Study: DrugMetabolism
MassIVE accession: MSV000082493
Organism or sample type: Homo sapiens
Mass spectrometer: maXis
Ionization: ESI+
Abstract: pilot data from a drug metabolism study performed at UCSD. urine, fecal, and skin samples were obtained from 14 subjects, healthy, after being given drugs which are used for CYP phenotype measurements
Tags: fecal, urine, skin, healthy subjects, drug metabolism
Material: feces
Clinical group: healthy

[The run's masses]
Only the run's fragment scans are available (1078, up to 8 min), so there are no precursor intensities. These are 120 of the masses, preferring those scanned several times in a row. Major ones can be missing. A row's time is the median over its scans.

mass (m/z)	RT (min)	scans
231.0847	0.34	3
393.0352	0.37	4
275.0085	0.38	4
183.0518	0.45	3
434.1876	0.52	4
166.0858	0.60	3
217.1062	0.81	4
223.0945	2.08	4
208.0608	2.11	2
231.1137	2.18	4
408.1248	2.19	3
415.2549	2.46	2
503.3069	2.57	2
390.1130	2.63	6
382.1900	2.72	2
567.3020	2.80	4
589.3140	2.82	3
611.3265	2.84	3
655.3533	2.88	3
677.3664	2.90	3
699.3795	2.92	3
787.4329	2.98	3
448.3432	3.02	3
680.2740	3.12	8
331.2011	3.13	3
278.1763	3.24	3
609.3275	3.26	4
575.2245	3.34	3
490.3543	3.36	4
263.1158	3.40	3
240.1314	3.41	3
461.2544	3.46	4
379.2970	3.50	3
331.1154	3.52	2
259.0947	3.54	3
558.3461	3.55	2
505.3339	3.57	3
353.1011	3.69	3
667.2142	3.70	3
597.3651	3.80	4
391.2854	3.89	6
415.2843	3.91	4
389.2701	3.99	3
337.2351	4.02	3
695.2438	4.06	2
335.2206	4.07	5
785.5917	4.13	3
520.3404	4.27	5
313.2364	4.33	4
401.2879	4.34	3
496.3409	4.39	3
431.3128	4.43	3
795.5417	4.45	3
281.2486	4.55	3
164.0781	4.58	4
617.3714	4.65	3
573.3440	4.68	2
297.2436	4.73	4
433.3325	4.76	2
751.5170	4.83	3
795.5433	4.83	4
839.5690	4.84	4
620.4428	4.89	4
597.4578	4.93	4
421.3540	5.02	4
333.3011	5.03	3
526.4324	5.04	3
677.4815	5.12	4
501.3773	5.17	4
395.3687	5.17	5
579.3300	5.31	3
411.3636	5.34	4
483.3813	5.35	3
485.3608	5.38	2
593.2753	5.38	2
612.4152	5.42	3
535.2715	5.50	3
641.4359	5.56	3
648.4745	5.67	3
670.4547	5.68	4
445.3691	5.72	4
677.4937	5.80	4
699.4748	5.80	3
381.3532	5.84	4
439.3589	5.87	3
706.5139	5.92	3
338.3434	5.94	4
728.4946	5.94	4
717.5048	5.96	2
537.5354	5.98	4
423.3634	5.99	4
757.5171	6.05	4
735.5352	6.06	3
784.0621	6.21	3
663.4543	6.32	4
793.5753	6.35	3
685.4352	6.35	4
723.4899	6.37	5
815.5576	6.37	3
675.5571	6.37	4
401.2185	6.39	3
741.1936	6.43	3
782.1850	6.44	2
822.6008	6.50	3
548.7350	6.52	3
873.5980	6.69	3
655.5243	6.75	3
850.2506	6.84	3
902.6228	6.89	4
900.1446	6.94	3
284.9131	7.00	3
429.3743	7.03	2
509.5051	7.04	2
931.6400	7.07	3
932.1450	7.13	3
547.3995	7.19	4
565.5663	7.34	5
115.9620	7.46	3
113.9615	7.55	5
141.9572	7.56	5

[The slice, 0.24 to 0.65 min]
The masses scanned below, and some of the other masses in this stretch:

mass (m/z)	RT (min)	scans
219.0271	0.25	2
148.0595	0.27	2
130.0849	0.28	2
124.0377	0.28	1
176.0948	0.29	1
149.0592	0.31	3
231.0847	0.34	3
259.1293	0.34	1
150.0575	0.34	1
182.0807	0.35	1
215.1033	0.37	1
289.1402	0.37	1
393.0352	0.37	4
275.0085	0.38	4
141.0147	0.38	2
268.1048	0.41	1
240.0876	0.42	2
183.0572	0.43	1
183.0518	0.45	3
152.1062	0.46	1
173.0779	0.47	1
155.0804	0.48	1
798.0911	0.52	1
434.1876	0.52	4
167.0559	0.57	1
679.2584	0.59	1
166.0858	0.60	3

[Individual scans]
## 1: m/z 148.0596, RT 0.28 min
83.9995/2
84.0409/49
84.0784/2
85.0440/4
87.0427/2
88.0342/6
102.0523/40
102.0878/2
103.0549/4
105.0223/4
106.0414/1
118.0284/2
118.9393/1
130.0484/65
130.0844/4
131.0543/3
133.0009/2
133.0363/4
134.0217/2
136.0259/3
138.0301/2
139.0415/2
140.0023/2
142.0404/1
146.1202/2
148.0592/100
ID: Composition C5H10NO4+; not identified further. This scan alone may not settle the call.

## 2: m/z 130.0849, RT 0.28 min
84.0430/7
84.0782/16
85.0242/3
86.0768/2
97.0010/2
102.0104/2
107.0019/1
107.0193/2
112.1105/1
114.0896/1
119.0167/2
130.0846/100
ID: Composition C6H12NO2+; not identified further. This scan alone may not settle the call.

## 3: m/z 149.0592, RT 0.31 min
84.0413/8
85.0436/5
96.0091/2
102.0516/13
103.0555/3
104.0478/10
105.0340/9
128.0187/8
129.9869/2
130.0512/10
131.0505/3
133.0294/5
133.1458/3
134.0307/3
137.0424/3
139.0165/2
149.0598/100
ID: Neutral losses: CH2O2 + H2O to 85.0436.

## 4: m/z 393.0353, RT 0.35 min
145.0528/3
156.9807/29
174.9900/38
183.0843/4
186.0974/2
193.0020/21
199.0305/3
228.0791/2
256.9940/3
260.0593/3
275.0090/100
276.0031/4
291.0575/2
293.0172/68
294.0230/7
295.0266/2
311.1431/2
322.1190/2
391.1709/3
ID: Reads as metal adduct ion. Estimated probability 0.52.

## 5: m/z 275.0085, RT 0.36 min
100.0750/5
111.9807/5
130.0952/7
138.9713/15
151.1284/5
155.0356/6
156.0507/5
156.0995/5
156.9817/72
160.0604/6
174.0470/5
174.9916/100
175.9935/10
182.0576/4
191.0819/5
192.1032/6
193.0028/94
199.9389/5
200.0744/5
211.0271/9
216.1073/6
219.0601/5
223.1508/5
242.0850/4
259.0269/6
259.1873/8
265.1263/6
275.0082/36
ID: Reads as metal adduct ion. Estimated probability 0.73.

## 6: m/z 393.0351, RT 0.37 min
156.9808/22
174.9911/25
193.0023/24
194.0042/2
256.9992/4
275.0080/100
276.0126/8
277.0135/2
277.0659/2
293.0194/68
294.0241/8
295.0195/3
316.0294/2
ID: Reads as metal adduct ion. Estimated probability 0.52.

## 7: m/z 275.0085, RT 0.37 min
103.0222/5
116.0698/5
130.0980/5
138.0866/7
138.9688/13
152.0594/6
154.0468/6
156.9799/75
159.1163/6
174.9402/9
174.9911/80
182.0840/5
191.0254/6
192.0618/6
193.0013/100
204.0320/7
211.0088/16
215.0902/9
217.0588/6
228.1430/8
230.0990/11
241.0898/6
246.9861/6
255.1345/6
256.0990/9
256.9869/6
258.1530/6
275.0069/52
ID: Reads as metal adduct ion. This scan alone may not settle the call. Estimated probability 0.71.

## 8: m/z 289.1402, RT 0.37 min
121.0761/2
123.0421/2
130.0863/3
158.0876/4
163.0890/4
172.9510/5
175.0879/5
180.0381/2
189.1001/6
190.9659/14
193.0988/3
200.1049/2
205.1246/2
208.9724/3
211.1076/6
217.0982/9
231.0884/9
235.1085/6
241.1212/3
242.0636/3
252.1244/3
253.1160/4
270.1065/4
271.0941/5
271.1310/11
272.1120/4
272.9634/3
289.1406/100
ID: Neutral losses: NH3 to 272.1120, 3 H2O to 235.1085.

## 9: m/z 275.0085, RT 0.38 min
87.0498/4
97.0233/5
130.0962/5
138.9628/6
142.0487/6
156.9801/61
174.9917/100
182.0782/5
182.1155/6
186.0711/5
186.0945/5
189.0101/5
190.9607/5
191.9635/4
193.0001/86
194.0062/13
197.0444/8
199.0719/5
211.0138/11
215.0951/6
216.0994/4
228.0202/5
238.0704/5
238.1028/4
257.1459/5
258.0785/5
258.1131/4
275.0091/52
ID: Reads as metal adduct ion. This scan alone may not settle the call. Estimated probability 0.71.

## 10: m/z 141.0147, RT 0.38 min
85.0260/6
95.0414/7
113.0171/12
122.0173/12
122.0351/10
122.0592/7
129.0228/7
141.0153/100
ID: Tentative composition C4H6NaO4+. Another ion of the same compound would help confirm this.

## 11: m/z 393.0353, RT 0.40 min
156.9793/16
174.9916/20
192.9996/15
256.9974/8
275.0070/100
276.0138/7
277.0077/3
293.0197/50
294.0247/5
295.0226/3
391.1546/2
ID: Reads as metal adduct ion. Estimated probability 0.52.

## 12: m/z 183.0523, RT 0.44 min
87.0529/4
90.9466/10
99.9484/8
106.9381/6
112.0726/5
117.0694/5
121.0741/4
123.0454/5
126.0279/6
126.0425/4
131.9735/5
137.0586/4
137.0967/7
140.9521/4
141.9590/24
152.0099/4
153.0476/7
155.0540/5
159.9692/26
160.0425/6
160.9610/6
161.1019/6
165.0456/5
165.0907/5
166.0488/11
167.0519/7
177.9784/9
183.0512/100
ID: Tentative composition C6H7N4O3+. This scan alone may not settle the call.

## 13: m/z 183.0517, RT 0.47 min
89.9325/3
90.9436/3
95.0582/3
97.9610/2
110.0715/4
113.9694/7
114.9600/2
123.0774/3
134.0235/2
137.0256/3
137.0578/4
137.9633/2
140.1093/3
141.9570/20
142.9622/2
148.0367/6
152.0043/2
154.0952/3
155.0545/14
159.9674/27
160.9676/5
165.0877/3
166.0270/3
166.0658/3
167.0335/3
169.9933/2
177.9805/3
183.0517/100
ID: Tentative composition C6H7N4O3+. This scan alone may not settle the call.

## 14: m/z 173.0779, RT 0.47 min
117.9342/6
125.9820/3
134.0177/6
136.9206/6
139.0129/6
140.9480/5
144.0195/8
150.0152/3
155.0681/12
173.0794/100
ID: Tentative composition C6H14NaO4+. Another ion of the same compound would help confirm this.

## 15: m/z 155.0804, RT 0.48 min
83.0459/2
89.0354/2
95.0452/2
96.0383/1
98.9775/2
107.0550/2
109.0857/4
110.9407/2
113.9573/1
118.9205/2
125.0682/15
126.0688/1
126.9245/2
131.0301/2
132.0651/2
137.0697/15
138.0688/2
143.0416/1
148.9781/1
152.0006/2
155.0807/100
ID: Neutral losses: H2O to 137.0697, CH2O to 125.0682.

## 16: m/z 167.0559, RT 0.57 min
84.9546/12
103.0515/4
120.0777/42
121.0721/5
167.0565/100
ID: Tentative composition C6H7N4O2+. This spectrum alone may not be enough to confirm it.

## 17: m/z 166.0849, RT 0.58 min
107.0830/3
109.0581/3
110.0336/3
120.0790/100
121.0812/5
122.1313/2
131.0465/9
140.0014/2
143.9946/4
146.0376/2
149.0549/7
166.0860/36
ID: [M+H]+ of C9H11NO2, probably Phenylalanine, NC(Cc1ccccc1)C(=O)O. Estimated probability 0.86. Class: Carboxylic acids and derivatives. This scan alone may not settle the call.
Assigned peaks: 166.0860 C9H12NO2+ precursor; 120.0790 C8H10N+ phenylalanine immonium
Possible structures for C9H11NO2 [M+H]+ (probability): Phenylalanine, NC(Cc1ccccc1)C(=O)O (0.86); not listed (0.14)

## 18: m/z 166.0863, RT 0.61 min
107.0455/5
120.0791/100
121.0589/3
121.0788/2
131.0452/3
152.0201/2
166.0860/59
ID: [M+H]+ of C9H11NO2, probably Phenylalanine, NC(Cc1ccccc1)C(=O)O. Estimated probability 0.86. Class: Carboxylic acids and derivatives. This scan alone may not settle the call.
Assigned peaks: 166.0860 C9H12NO2+ precursor; 120.0791 C8H10N+ phenylalanine immonium
Possible structures for C9H11NO2 [M+H]+ (probability): Phenylalanine, NC(Cc1ccccc1)C(=O)O (0.86); not listed (0.14)

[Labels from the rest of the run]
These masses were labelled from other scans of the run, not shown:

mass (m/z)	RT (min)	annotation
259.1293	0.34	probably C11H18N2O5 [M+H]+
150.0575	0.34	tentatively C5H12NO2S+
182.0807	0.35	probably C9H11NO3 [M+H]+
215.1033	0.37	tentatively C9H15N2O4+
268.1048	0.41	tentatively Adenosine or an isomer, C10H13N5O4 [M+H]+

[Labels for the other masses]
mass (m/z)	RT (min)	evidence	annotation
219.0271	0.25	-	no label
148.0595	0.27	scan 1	probably C5H10NO4+
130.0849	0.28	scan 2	probably C6H12NO2+
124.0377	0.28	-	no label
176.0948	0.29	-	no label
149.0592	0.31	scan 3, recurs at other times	no label (perhaps background, or a peak's tail)
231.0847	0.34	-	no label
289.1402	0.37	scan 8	no label
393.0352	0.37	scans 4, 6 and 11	probably a metal adduct ion
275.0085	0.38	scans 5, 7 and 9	probably a metal adduct ion
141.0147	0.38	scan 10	tentatively C4H6NaO4+
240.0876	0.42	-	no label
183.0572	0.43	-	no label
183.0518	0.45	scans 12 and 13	tentatively C6H7N4O3+
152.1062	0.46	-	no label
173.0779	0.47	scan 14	tentatively C6H14NaO4+
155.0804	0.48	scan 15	no label
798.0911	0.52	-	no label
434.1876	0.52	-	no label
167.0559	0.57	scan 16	tentatively C6H7N4O2+
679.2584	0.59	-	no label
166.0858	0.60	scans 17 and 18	likely Phenylalanine, C9H11NO2 [M+H]+